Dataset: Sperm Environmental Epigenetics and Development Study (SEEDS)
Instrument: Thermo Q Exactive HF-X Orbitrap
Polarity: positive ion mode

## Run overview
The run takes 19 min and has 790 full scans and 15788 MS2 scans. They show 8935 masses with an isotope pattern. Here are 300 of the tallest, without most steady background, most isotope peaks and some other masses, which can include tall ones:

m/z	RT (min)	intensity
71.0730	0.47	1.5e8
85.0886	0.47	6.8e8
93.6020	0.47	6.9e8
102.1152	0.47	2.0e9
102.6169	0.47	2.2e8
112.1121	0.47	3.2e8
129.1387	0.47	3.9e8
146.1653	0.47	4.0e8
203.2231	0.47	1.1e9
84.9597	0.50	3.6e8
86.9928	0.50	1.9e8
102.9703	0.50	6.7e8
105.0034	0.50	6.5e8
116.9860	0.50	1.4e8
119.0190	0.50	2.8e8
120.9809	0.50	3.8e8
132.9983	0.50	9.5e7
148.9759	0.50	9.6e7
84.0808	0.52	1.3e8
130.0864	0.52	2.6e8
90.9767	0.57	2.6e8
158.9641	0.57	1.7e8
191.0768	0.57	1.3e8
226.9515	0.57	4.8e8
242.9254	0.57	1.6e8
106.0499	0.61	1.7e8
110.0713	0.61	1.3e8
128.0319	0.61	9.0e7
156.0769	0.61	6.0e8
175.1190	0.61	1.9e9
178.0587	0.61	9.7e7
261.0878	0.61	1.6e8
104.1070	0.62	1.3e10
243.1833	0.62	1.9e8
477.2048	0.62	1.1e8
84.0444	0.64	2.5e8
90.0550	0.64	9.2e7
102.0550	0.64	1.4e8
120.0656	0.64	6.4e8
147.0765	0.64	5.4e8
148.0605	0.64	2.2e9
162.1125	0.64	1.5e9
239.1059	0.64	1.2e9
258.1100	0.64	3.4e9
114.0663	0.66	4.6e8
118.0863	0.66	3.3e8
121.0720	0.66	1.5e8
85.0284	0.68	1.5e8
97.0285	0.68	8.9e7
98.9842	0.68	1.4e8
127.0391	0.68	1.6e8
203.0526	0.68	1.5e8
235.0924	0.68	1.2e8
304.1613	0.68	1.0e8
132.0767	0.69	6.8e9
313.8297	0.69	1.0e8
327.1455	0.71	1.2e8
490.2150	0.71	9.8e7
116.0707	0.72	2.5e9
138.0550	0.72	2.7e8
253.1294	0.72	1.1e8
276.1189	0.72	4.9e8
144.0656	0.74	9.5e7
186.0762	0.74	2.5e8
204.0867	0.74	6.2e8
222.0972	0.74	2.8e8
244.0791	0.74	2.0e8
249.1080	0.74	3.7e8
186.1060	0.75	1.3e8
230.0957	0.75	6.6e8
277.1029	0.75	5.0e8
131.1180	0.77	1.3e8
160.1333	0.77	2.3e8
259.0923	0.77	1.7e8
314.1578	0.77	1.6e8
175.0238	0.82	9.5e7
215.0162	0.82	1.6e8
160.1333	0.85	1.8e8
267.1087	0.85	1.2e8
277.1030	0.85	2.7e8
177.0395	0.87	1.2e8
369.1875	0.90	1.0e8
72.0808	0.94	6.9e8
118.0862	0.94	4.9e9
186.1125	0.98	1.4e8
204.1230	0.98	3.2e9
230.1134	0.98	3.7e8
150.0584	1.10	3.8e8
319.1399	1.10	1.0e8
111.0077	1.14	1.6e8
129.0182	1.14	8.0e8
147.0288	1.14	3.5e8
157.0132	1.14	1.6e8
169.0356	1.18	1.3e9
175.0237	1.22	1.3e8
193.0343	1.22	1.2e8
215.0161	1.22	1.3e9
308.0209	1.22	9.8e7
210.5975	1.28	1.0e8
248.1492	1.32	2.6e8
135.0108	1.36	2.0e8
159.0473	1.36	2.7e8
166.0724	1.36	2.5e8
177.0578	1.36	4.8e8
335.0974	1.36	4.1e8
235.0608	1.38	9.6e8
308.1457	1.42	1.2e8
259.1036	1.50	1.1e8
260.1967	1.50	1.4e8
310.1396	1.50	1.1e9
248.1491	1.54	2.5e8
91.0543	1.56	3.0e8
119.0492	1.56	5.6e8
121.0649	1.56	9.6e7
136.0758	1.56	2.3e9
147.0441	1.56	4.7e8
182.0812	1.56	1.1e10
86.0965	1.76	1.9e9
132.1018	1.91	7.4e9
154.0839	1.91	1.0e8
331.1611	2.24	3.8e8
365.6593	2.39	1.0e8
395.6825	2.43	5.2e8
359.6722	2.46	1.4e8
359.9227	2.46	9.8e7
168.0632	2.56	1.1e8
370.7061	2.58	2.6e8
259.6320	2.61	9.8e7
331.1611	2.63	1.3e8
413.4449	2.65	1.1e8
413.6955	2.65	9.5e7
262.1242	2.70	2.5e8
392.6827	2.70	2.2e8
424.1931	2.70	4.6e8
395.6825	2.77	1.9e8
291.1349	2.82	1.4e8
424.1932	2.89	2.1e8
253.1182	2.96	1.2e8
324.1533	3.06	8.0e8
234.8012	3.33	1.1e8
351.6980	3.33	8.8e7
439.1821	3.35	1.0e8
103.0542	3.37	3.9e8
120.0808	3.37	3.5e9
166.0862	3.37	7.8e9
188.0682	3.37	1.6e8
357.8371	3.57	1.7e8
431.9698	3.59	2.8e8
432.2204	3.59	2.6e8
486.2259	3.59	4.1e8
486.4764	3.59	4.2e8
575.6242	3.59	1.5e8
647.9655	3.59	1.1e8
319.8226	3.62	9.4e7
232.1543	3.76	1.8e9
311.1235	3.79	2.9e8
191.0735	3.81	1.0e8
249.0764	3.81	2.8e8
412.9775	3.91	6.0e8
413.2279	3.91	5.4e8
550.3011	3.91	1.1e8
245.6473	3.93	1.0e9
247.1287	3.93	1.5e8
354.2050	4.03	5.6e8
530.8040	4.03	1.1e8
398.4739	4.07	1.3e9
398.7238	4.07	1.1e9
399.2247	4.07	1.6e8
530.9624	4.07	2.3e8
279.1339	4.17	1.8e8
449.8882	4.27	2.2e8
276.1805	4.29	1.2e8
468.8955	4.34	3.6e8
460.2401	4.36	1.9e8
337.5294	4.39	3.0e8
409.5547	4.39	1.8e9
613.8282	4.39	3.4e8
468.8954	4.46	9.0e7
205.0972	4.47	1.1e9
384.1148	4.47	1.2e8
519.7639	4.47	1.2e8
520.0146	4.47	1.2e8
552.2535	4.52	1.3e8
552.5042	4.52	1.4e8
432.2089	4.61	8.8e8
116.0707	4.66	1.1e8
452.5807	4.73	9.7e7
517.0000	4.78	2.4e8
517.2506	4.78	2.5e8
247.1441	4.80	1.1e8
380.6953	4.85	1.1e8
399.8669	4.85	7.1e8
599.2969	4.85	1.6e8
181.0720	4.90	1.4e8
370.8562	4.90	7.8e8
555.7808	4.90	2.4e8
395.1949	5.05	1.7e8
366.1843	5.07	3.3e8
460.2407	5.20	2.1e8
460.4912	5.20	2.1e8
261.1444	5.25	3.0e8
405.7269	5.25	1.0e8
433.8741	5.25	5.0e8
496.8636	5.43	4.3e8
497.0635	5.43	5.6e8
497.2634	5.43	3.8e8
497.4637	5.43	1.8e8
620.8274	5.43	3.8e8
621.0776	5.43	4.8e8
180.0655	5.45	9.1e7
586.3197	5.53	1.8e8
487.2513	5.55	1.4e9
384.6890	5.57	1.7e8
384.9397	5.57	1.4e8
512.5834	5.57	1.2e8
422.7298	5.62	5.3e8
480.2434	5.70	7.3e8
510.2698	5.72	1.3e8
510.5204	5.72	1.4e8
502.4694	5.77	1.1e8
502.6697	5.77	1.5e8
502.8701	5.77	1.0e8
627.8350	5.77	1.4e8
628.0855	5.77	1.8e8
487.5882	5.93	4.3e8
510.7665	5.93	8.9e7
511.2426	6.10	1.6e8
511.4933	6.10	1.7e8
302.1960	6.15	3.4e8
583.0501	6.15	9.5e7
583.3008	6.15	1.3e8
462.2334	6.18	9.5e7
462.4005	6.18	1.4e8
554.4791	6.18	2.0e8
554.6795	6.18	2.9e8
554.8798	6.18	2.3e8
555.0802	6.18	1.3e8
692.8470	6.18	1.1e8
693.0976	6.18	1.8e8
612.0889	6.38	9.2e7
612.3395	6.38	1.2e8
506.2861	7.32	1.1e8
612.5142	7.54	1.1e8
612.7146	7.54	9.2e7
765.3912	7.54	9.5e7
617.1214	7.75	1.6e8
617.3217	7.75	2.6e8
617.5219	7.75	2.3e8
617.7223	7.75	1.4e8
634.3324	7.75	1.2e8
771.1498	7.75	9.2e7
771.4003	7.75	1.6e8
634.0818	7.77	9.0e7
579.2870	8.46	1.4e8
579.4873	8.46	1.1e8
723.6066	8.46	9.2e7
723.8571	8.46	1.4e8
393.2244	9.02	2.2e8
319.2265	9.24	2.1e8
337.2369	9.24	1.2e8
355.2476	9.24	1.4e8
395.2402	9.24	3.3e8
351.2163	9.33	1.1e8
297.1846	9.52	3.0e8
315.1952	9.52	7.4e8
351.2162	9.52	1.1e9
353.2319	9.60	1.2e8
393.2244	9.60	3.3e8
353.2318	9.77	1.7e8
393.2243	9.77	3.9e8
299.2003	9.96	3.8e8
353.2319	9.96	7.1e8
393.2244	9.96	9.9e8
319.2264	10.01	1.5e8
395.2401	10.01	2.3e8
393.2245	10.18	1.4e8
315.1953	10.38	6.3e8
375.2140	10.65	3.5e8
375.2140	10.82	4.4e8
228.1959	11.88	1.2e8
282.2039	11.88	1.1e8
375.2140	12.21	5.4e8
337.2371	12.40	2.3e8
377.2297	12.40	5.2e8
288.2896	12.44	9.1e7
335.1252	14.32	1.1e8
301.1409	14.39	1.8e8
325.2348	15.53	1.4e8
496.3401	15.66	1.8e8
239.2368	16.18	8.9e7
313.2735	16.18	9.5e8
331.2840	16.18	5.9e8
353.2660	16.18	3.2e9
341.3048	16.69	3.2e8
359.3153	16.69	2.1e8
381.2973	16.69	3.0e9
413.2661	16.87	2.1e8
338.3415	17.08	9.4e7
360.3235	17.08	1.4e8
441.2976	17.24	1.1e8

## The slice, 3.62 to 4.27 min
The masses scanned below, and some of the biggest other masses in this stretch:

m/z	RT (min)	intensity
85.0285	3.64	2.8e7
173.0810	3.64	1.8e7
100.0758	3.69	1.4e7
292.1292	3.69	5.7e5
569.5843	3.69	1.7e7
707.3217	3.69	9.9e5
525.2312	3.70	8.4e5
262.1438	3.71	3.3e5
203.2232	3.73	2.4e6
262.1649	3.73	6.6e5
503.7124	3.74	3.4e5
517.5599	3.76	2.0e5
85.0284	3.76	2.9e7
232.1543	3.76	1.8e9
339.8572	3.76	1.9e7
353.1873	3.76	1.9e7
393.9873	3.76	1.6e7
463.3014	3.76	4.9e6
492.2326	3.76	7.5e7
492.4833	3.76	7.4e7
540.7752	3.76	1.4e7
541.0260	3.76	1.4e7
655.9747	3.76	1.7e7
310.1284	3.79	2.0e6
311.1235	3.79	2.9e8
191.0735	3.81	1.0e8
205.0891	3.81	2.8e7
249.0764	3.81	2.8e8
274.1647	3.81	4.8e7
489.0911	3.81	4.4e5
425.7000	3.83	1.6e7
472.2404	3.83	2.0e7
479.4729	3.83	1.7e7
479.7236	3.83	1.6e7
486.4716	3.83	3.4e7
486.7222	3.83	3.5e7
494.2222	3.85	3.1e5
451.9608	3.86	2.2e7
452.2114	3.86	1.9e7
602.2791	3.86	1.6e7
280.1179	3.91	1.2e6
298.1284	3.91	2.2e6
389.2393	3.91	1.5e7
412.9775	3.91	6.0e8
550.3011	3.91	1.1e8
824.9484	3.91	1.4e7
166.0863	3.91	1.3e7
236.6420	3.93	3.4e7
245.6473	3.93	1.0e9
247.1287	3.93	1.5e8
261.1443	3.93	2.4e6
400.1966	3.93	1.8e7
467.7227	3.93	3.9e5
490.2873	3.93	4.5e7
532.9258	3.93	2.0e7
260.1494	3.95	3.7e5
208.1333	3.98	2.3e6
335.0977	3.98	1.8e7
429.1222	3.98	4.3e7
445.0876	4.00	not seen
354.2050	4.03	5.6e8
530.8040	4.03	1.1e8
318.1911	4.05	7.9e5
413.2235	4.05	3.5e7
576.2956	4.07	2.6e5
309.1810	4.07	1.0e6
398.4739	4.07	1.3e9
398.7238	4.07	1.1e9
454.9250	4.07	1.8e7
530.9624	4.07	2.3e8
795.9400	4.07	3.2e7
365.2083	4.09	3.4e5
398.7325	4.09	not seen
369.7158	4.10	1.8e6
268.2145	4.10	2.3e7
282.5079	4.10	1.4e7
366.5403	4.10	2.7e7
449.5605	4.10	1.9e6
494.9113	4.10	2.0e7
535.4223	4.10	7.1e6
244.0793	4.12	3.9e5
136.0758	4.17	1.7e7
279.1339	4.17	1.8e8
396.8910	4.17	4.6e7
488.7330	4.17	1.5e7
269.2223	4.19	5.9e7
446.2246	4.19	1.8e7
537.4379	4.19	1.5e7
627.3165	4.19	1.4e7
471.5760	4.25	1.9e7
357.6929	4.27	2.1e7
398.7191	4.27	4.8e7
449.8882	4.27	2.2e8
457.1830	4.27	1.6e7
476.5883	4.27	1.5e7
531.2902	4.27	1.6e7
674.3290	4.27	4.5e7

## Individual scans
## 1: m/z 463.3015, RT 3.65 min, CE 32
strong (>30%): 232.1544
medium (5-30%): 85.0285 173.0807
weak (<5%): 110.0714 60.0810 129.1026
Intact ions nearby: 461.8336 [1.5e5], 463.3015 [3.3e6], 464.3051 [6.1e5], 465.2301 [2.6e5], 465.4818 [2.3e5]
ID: The ion is C22H43N2O8+. (p = 0.97).
Peaks: 232.1544 C11H22NO4+; 173.0807 C8H13O4+; 85.0285 C4H5O2+

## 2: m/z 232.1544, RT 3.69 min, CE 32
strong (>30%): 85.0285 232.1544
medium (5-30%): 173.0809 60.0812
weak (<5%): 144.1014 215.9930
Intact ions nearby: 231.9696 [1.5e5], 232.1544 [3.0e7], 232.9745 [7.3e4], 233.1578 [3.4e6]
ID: Fragments are those of a acylcarnitine. Mass fits CAR 4:0, C11H21NO4, as [M+H]+.
Peaks: 232.1544 C11H22NO4+ precursor; 173.0809 C8H13O4+ (C3H9N lost); 85.0285 C4H5O2+; 60.0812 C3H10N+

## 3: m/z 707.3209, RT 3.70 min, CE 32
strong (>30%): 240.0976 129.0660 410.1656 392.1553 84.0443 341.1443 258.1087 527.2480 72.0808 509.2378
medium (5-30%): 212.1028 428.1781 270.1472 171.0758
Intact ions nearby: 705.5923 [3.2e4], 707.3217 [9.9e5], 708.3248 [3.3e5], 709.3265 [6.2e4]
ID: C27H47N8O14+; most likely C27H46N8O14 as [M+H]+. No structure assigned. (p = 0.94). Class: Polypeptides.
Peaks: 410.1656 C16H28NO11+; 341.1443 C13H25O10+; 270.1472 C13H16N7+; 258.1087 C10H16N3O5+; 240.0976 C10H14N3O4+; 212.1028 C9H14N3O3+; 171.0758 C7H11N2O3+; 129.0660 C5H9N2O2+; 84.0443 C4H6NO+; 72.0808 C4H10N+

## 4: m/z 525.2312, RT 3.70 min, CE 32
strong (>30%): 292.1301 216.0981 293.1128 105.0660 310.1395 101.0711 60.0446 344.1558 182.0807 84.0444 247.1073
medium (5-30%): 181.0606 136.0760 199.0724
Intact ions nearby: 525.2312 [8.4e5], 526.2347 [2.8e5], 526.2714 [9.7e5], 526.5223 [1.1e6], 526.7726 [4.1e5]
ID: C22H33N6O9+; most likely C22H32N6O9 as [M+H]+. No structure assigned. (p = 0.99). Class: Polypeptides.
Possible structures for C22H32N6O9 [M+H]+ (probability): 0.21 NC(=O)CCC(NC(=O)C(N)CO)C(=O)NC(CCC(N)=O)C(=O)NC(Cc1ccc(O)cc1)C(=O)O (in silico); 0.79 something else
Peaks: 344.1558 C13H22N5O6+; 310.1395 C14H20N3O5+; 293.1128 C14H17N2O5+; 292.1301 C14H18N3O4+; 247.1073 C13H15N2O3+; 216.0981 C8H14N3O4+; 182.0807 C9H12NO3+; 181.0606 C8H9N2O3+; 136.0760 C8H10NO+; 105.0660 C3H9N2O2+; 101.0711 C4H9N2O+; 84.0444 C4H6NO+; 60.0446 C2H6NO+

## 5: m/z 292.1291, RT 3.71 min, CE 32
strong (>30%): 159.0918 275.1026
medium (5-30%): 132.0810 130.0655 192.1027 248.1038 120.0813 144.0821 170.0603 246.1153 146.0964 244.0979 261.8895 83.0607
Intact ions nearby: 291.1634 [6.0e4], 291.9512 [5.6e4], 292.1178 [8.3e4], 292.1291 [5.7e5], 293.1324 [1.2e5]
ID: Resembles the [M+H]+ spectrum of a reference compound (CC(C)(NC(=O)C(N)Cc1c[nH]c2ccccc12)C(=O)O, m/z 290.1499); the precursor differs by +O -CH2. Likely C14H17N3O4, observed as [M+H]+. Treat the relationship as a lead only.
Peaks: 275.1026 C14H15N2O4+ (NH3 lost); 170.0603 C11H8NO+; 159.0918 C10H11N2+; 132.0810 C9H10N+; 130.0655 C9H8N+

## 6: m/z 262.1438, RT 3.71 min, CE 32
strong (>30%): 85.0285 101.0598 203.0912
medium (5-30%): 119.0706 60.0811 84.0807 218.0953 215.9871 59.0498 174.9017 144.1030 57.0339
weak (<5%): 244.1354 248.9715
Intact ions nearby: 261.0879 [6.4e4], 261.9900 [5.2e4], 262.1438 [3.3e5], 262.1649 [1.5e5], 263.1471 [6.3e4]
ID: The ion is C15H20NO3+. (p = 0.94).
Peaks: 144.1030 C7H14NO2+; 119.0706 C5H11O3+; 101.0598 C5H9O2+; 85.0285 C4H5O2+; 84.0807 C5H10N+; 60.0811 C3H10N+; 59.0498 C3H7O+; 57.0339 C3H5O+

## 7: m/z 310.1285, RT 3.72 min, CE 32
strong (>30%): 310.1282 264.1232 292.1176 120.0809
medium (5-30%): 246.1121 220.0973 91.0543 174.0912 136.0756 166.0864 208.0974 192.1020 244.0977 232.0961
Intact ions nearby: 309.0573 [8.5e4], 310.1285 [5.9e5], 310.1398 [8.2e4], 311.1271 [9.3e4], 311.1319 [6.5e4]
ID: The ion is C15H20NO6+. (p = 1.00). Class: Carboxylic acids and derivatives.
Peaks: 310.1282 C15H20NO6+ precursor; 292.1176 C15H18NO5+ (H2O lost); 264.1232 C14H18NO4+ (CH2O2 lost); 246.1121 C14H16NO3+ (CH2O2 + H2O lost); 244.0977 C14H14NO3+; 232.0961 C13H14NO3+ (C2H6O3 lost); 220.0973 C12H14NO3+ (C3H6O3 lost); 208.0974 C11H14NO3+; 192.1020 C11H14NO2+; 174.0912 C11H12NO+; 166.0864 C9H12NO2+; 136.0756 C8H10NO+; 120.0809 C8H10N+; 91.0543 C7H7+

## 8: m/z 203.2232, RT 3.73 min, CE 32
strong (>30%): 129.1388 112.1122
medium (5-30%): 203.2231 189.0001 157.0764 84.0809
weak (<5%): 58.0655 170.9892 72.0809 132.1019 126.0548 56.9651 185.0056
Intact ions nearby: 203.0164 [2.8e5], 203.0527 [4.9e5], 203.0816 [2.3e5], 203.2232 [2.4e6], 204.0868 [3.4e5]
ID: [M+H]+ of Spermine (C10H26N4); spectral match. NCCCNCCCCNCCCN Stereochemistry is not determined. (Organic nitrogen compounds / Organonitrogen compounds).
Peaks: 203.2231 C10H27N4+ precursor; 129.1388 C7H17N2+ from *CCCCNCCCN; 84.0809 C5H10N+; 72.0809 C4H10N+; 58.0655 C3H8N+

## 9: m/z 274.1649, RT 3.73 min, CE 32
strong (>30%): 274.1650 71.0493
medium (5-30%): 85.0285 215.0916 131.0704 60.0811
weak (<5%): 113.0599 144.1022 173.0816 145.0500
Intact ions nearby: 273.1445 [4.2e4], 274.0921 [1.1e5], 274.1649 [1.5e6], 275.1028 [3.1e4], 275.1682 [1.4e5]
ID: C13H24NO5+; most likely C13H23NO5 as [M+H]+. No structure assigned. (p = 0.72).
Peaks: 274.1650 C13H24NO5+ precursor; 215.0916 C10H15O5+ (C3H9N lost); 144.1022 C7H14NO2+; 131.0704 C6H11O3+; 113.0599 C6H9O2+; 85.0285 C4H5O2+; 71.0493 C4H7O+; 60.0811 C3H10N+

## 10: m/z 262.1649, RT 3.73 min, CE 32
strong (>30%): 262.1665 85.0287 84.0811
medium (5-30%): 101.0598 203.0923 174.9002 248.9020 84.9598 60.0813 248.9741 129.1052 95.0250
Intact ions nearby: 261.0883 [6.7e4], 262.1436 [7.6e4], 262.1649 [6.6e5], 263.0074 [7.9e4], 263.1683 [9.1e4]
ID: Lipid: CAR 5:0;O (C12H23NO5, [M+H]+). The places of the oxygens and of any double bond are not determined.
Peaks: 262.1665 C12H24NO5+ precursor; 203.0923 C9H15O5+ (C3H9N lost); 101.0598 C5H9O2+; 85.0287 C4H5O2+; 84.0811 C5H10N+; 60.0813 C3H10N+

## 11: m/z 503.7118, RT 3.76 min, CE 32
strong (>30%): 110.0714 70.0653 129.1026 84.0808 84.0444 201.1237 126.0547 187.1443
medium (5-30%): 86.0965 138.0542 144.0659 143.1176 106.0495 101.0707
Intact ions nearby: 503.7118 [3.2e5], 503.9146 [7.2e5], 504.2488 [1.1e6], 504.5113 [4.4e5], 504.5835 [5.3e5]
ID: Low-mass fragments fit 144.0659 C6H10NO3+, 143.1176 C7H15N2O+, 129.1026 C6H13N2O+, 126.0547 C6H8NO2+, 110.0714 C5H8N3+, 106.0495 C3H8NO3+, 101.0707 C4H9N2O+, 86.0965 C5H12N+, 84.0808 C5H10N+, 84.0444 C4H6NO+, 70.0653 C4H8N+. The spectrum may be mixed.

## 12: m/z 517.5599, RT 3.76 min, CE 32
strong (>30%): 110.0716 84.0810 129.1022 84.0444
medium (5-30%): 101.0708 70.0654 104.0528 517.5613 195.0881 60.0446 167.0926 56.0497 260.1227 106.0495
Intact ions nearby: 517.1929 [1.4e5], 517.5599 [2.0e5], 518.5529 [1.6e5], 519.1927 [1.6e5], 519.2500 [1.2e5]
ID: Low-mass fragments fit 167.0926 C7H11N4O+, 129.1022 C6H13N2O+, 110.0716 C5H8N3+, 106.0495 C3H8NO3+, 101.0708 C4H9N2O+, 84.0810 C5H10N+, 84.0444 C4H6NO+, 70.0654 C4H8N+, 60.0446 C2H6NO+, 56.0497 C3H6N+.

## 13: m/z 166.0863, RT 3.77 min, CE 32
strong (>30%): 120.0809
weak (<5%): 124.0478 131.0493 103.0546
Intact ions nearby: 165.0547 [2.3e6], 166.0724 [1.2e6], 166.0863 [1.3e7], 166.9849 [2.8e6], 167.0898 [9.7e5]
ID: The ion is C9H12NO2+. (p = 1.00).
Peaks: 120.0809 C8H10N+ (CH2O2 lost)

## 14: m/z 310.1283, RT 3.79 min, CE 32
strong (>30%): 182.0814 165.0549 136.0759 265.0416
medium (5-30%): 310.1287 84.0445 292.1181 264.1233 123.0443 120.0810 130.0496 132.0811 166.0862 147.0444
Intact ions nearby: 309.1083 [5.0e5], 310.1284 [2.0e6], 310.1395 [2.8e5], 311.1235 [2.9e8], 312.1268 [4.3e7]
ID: The ion is C15H20NO6+. (p = 0.99). Class: Carboxylic acids and derivatives.
Peaks: 310.1287 C15H20NO6+ precursor; 292.1181 C15H18NO5+ (H2O lost); 264.1233 C14H18NO4+ (CH2O2 lost); 182.0814 C9H12NO3+; 166.0862 C9H12NO2+; 165.0549 C9H9O3+; 147.0444 C9H7O2+; 136.0759 C8H10NO+; 132.0811 C9H10N+; 130.0496 C5H8NO3+; 123.0443 C7H7O2+; 120.0810 C8H10N+; 84.0445 C4H6NO+

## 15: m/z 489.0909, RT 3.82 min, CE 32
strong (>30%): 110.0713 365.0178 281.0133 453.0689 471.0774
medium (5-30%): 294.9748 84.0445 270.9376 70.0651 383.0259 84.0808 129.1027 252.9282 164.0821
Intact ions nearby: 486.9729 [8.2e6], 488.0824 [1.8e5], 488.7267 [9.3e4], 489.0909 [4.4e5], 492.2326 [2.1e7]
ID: Neutral losses: 2 H2O to 453.0689. Low-mass fragments fit 129.1027 C6H13N2O+, 110.0713 C5H8N3+, 84.0808 C5H10N+, 84.0445 C4H6NO+, 70.0651 C4H8N+.

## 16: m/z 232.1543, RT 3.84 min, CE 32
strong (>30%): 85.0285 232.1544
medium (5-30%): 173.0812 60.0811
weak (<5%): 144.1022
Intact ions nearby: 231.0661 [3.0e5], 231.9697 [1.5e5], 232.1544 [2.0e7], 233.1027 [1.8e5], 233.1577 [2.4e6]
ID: Lipid CAR 4:0 (C11H22NO4, [M]+), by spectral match. Branching and the place of the chain on the backbone are not determined. (acylcarnitine).
Peaks: 232.1544 C11H22NO4+ precursor; 173.0812 C8H13O4+ (C3H9N lost); 144.1022 C7H14NO2+ (C4H8O2 lost); 85.0285 C4H5O2+; 60.0811 C3H10N+

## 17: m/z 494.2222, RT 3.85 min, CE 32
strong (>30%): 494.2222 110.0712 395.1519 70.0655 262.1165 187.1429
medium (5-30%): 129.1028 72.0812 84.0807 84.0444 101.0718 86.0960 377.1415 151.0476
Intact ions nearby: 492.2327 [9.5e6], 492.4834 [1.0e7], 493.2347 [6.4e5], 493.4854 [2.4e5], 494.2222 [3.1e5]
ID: C20H33N5NaO8+; most likely C20H33N5O8 as [M+Na]+. No structure assigned. (p = 0.97).
Possible structures for C20H33N5O8 [M+Na]+ (probability): 0.13 CC(C)C(NC(=O)C(CC(=O)O)NC(=O)C(CCCCN)NC(=O)C1CCC(=O)N1)C(=O)O (in silico); 0.87 something else
Peaks: 494.2222 C20H33N5NaO8+ precursor; 262.1165 C11H17N3NaO3+; 151.0476 C5H8N2NaO2+; 129.1028 C6H13N2O+; 110.0712 C5H8N3+; 101.0718 C4H9N2O+; 86.0960 C5H12N+; 84.0807 C5H10N+; 84.0444 C4H6NO+; 72.0812 C4H10N+; 70.0655 C4H8N+

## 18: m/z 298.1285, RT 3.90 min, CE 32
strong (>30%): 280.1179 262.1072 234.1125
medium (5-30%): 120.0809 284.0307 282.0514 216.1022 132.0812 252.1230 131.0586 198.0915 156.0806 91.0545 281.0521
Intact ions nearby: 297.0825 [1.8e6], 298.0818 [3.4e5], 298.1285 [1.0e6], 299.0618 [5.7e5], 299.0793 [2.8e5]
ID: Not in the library, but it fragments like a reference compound (O=CC(NC(Cc1ccccc1)C(=O)O)C(O)C(O)C(O)CO) offset by -30.0106 = -CH2O. Formula C14H19NO6, [M+H]+. The scaffold is a hypothesis.
Peaks: 280.1179 C14H18NO5+ (H2O lost); 262.1072 C14H16NO4+ (2 H2O lost); 252.1230 C13H18NO4+ (CH2O2 lost); 234.1125 C13H16NO3+ (CH2O2 + H2O lost); 216.1022 C13H14NO2+; 198.0915 C13H12NO+; 156.0806 C11H10N+; 132.0812 C9H10N+; 120.0809 C8H10N+; 91.0545 C7H7+

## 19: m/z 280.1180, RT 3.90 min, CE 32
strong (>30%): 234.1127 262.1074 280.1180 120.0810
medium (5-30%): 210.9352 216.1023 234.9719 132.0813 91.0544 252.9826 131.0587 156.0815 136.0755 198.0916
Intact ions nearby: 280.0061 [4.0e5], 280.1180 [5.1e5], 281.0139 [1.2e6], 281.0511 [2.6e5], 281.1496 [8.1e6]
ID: Elutes with scan 18, and together they fit one molecule, C14H19NO6, as [M+H]+ there and [M+H-H2O]+ here. The ion is then C14H18NO5+.
Peaks: 280.1180 C14H18NO5+ precursor; 262.1074 C14H16NO4+ (H2O lost); 234.1127 C13H16NO3+ (CH2O2 lost); 216.1023 C13H14NO2+ (CH2O2 + H2O lost); 198.0916 C13H12NO+; 156.0815 C11H10N+; 136.0755 C8H10NO+; 132.0813 C9H10N+; 120.0810 C8H10N+; 91.0544 C7H7+

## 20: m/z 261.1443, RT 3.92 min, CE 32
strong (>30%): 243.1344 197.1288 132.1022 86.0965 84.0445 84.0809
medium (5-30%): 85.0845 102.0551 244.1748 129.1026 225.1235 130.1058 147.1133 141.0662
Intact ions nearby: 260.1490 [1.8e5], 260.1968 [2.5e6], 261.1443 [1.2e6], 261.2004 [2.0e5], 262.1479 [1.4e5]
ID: C11H21N2O5+; most likely C11H20N2O5 as [M+H]+. No structure assigned. (p = 0.96).
Possible structures for C11H20N2O5 [M+H]+ (probability): 0.19 Glu-Leu, CC(C)CC(NC(=O)C(N)CCC(=O)O)C(=O)O; 0.10 glutamylisoleucine, CCC(C)C(NC(=O)C(N)CCC(=O)O)C(=O)O; 0.71 something else
Peaks: 243.1344 C11H19N2O4+ (H2O lost); 225.1235 C11H17N2O3+ (2 H2O lost); 197.1288 C10H17N2O2+ (CH2O2 + H2O lost); 147.1133 C6H15N2O2+; 141.0662 C6H9N2O2+; 132.1022 C6H14NO2+; 129.1026 C6H13N2O+; 102.0551 C4H8NO2+; 86.0965 C5H12N+; 84.0809 C5H10N+; 84.0445 C4H6NO+

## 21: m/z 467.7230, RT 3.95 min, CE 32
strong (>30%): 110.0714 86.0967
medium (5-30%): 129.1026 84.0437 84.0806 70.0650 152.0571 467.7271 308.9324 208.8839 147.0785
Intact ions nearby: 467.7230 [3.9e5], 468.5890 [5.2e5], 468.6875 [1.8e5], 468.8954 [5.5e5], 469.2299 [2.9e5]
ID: Low-mass fragments fit 129.1026 C6H13N2O+, 110.0714 C5H8N3+, 86.0967 C5H12N+, 84.0806 C5H10N+, 70.0650 C4H8N+.

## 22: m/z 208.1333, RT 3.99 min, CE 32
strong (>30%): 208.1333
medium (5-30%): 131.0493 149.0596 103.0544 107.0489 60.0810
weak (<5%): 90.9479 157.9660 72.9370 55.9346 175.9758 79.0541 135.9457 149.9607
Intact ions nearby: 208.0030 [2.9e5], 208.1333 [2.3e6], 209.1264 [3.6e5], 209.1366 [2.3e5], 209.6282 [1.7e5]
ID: The ion is C12H18NO2+. (p = 1.00).
Possible structures for C12H17NO2 [M+H]+ (probability): 0.13 Phenylalanine betaine, C[N+](C)(C)C(Cc1ccccc1)C(=O)[O-]; 0.87 something else
Peaks: 208.1333 C12H18NO2+ precursor; 149.0596 C9H9O2+ (C3H9N lost); 131.0493 C9H7O+; 107.0489 C7H7O+; 103.0544 C8H7+; 79.0541 C6H7+; 60.0810 C3H10N+

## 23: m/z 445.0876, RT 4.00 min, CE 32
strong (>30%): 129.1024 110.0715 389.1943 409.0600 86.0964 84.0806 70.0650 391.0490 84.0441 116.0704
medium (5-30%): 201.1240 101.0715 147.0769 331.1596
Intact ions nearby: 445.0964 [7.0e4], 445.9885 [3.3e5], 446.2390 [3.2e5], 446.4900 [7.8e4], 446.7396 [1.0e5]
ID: Low-mass fragments fit 147.0769 C5H11N2O3+, 129.1024 C6H13N2O+, 116.0704 C5H10NO2+, 110.0715 C5H8N3+, 101.0715 C4H9N2O+, 86.0964 C5H12N+, 84.0806 C5H10N+, 84.0441 C4H6NO+, 70.0650 C4H8N+.

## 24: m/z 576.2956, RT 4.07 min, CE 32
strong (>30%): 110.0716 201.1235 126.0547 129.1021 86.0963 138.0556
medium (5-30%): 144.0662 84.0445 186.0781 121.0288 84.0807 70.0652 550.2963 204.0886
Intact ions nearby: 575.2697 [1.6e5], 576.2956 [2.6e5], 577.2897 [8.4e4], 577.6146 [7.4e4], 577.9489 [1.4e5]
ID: Low-mass fragments fit 144.0662 C6H10NO3+, 138.0556 C7H8NO2+, 129.1021 C6H13N2O+, 126.0547 C6H8NO2+, 110.0716 C5H8N3+, 86.0963 C5H12N+, 84.0807 C5H10N+, 84.0445 C4H6NO+, 70.0652 C4H8N+.

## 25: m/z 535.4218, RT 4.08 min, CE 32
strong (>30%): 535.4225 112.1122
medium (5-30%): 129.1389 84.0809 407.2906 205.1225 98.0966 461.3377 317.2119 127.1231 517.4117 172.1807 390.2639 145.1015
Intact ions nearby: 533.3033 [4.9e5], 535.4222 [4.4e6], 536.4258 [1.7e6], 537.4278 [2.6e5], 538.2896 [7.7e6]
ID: Tentative composition C30H55N4O4+. (p = 0.81).
Peaks: 535.4225 C30H55N4O4+ precursor; 517.4117 C30H53N4O3+ (H2O lost); 461.3377 C27H45N2O4+ (C3H10N2 lost); 407.2906 C23H39N2O4+; 390.2639 C23H36NO4+; 317.2119 C20H29O3+; 205.1225 C13H17O2+; 172.1807 C9H22N3+; 145.1015 C11H13+; 129.1389 C7H17N2+; 127.1231 C7H15N2+; 112.1122 C7H14N+; 98.0966 C6H12N+; 84.0809 C5H10N+

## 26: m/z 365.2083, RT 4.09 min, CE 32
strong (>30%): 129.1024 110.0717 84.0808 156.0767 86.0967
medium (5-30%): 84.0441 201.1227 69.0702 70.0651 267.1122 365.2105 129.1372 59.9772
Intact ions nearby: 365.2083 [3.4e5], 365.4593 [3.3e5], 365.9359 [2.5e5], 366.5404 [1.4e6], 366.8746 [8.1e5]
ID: Low-mass fragments fit 156.0767 C6H10N3O2+, 129.1024 C6H13N2O+, 110.0717 C5H8N3+, 86.0967 C5H12N+, 84.0808 C5H10N+, 84.0441 C4H6NO+, 70.0651 C4H8N+, 69.0702 C5H9+. The spectrum may be mixed.

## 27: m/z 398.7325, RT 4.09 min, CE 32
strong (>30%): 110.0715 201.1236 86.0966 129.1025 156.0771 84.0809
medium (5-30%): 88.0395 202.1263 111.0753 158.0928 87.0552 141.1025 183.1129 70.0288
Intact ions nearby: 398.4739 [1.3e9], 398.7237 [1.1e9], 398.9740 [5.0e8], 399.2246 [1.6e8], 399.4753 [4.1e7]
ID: Low-mass fragments fit 158.0928 C6H12N3O2+, 156.0771 C6H10N3O2+, 141.1025 C7H13N2O+, 129.1025 C6H13N2O+, 110.0715 C5H8N3+, 88.0395 C3H6NO2+, 87.0552 C3H7N2O+, 86.0966 C5H12N+, 84.0809 C5H10N+, 70.0288 C3H4NO+.

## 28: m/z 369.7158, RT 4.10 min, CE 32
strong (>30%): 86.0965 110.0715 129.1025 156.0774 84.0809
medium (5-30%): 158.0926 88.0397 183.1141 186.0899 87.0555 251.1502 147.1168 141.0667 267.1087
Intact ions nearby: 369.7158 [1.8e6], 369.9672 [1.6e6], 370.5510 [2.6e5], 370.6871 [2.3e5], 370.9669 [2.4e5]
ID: Low-mass fragments fit 158.0926 C6H12N3O2+, 147.1168 C11H15+, 129.1025 C6H13N2O+, 110.0715 C5H8N3+, 88.0397 C3H6NO2+, 87.0555 C3H7N2O+, 86.0965 C5H12N+, 84.0809 C5H10N+. The spectrum may be mixed.

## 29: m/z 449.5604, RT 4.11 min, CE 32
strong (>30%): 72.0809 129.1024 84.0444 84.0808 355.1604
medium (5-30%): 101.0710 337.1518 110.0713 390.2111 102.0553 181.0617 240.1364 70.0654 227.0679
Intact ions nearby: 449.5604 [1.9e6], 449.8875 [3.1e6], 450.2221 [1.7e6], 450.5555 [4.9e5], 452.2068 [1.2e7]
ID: Low-mass fragments fit 129.1024 C6H13N2O+, 110.0713 C5H8N3+, 102.0553 C4H8NO2+, 101.0710 C4H9N2O+, 84.0808 C5H10N+, 84.0444 C4H6NO+, 72.0809 C4H10N+, 70.0654 C4H8N+. The spectrum may be mixed.

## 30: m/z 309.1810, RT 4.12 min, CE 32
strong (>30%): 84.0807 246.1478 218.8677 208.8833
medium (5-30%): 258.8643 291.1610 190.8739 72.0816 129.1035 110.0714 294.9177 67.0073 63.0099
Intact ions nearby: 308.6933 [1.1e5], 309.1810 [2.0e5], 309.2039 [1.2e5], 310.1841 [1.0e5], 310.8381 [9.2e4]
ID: Low-mass fragments fit 110.0714 C5H8N3+, 84.0807 C5H10N+. The spectrum may be mixed.

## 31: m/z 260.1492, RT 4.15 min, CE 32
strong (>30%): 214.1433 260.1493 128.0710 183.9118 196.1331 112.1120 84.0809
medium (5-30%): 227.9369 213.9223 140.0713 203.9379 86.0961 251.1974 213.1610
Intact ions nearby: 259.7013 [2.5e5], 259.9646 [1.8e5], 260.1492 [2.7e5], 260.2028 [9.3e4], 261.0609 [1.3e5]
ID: C12H22NO5+; most likely C12H21NO5 as [M+H]+. No structure assigned. (p = 0.89) The spectrum may be mixed.
Peaks: 260.1493 C12H22NO5+ precursor; 214.1433 C11H20NO3+ (CH2O2 lost); 196.1331 C11H18NO2+ (CH2O2 + H2O lost); 140.0713 C7H10NO2+; 128.0710 C6H10NO2+; 112.1120 C7H14N+; 86.0961 C5H12N+; 84.0809 C5H10N+

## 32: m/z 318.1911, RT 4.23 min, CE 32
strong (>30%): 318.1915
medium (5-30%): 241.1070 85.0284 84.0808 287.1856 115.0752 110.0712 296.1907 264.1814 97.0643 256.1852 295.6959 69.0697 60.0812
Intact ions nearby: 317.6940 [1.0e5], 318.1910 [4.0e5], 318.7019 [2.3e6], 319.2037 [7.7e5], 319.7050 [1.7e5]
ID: C15H28NO6+; most likely C15H27NO6 as [M+H]+. No structure assigned. (p = 0.80) The spectrum may be mixed.
Peaks: 318.1915 C15H28NO6+ precursor; 264.1814 C12H26NO5+ (C3H2O lost); 241.1070 C12H17O5+; 115.0752 C6H11O2+; 97.0643 C6H9O+; 85.0284 C4H5O2+; 84.0808 C5H10N+; 69.0697 C5H9+; 60.0812 C3H10N+

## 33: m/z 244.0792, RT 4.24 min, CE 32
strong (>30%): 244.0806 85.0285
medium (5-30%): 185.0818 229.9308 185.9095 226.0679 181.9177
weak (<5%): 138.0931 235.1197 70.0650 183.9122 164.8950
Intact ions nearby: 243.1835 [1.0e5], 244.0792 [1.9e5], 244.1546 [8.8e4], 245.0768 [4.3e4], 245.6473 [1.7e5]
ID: Tentatively N-acetylglucosamine, CC(=O)NC1C(O)OC(CO)C(O)C1O or a related isomer (C8H15NO6, [M+Na]+). (p = 0.64). Class: Organooxygen compounds.
Peaks: 244.0806 C8H15NNaO6+ precursor; 226.0679 C8H13NNaO5+ (H2O lost); 85.0285 C4H5O2+; 70.0650 C4H8N+

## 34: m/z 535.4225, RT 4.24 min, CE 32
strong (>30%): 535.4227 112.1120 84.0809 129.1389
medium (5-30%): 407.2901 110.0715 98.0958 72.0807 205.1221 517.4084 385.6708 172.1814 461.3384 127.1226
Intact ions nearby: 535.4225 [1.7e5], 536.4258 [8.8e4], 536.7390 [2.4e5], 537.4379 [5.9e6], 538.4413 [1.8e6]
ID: Tentative composition C30H55N4O4+. (p = 0.81).
Peaks: 535.4227 C30H55N4O4+ precursor; 461.3384 C27H45N2O4+ (C3H10N2 lost); 407.2901 C23H39N2O4+; 205.1221 C13H17O2+; 172.1814 C9H22N3+; 129.1389 C7H17N2+; 127.1226 C7H15N2+; 112.1120 C7H14N+; 110.0715 C5H8N3+; 98.0958 C6H12N+; 84.0809 C5H10N+; 72.0807 C4H10N+

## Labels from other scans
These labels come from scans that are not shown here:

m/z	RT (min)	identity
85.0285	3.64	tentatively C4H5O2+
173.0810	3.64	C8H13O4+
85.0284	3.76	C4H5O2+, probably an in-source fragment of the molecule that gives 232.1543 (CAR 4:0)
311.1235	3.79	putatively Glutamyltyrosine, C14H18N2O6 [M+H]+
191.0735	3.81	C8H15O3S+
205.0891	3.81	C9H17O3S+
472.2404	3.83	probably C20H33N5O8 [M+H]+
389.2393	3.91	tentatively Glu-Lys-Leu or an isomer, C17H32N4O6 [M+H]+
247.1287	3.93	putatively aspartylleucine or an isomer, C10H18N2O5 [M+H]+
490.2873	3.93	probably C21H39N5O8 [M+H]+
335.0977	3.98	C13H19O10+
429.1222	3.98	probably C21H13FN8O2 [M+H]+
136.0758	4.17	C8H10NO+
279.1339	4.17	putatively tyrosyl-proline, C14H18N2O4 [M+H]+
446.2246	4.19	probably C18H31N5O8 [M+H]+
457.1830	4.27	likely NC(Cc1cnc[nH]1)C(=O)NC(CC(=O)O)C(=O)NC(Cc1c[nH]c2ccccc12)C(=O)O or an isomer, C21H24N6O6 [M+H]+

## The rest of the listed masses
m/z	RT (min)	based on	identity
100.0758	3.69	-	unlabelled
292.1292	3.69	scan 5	probably C14H17N3O4 [M+H]+
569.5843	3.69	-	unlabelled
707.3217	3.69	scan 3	probably C27H46N8O14 [M+H]+
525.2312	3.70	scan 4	probably C22H32N6O9 [M+H]+
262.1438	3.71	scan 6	C15H20NO3+
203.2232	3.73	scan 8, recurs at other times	putatively Spermine, C10H26N4 [M+H]+ (perhaps background, or a peak's tail)
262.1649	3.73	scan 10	CAR 5:0;O, C12H23NO5 [M+H]+
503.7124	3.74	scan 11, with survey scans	probably an isotope peak of 503.2118
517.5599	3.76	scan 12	unlabelled
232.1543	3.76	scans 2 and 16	CAR 4:0, C11H21NO4 [M+H]+
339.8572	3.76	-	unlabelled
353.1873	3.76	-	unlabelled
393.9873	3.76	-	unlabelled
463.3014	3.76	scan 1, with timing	probably [2M+H]+ of the molecule that gives 232.1543 (CAR 4:0)
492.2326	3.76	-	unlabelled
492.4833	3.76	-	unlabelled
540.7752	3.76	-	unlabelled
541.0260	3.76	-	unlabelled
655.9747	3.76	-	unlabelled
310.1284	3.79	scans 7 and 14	C15H20NO6+
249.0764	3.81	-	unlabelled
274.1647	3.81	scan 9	probably C13H23NO5 [M+H]+
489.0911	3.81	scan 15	unlabelled
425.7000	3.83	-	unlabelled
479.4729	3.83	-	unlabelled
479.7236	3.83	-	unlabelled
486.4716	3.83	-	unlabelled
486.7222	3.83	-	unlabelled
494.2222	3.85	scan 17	probably C20H33N5O8 [M+Na]+
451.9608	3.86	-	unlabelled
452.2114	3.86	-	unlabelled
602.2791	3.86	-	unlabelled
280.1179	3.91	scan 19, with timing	probably [M+H-H2O]+ of the molecule that gives 298.1284 (C14H19NO6)
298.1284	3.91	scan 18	probably C14H19NO6 [M+H]+
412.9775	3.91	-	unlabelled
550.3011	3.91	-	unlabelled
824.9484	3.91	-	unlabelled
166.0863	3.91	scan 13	C9H12NO2+
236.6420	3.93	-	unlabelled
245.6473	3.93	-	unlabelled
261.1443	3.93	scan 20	probably C11H20N2O5 [M+H]+
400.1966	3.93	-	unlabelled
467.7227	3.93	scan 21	unlabelled
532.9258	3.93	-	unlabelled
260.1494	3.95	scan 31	probably C12H21NO5 [M+H]+ (the spectrum may be mixed)
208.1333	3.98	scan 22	C12H18NO2+
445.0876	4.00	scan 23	unlabelled
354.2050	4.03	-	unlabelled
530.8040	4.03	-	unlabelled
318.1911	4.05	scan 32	probably C15H27NO6 [M+H]+ (the spectrum may be mixed)
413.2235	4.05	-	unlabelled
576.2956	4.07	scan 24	unlabelled
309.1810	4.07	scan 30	unlabelled
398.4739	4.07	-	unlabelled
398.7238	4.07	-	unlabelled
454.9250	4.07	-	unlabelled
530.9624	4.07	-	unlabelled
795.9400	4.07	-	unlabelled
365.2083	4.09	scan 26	unlabelled
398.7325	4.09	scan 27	unlabelled
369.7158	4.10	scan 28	unlabelled
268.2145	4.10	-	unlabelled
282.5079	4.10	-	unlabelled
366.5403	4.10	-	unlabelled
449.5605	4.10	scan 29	unlabelled
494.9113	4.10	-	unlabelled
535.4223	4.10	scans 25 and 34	tentatively C30H55N4O4+
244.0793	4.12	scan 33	tentatively N-acetylglucosamine or an isomer, C8H15NO6 [M+Na]+
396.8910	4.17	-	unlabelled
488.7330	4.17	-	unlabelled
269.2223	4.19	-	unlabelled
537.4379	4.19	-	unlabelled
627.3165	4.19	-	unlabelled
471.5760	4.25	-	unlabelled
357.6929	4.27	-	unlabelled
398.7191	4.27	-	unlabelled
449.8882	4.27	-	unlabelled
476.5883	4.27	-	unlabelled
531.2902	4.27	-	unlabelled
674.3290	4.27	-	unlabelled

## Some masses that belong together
- At 3.76 min, 3 masses probably come from one molecule, CAR 4:0 (C11H21NO4): 232.1543 [M+H]+, 463.3014 [2M+H]+ and 85.0284 fragment.
- At 3.91 min, 2 masses probably come from one molecule, C14H19NO6: 298.1284 [M+H]+ and 280.1179 [M+H-H2O]+.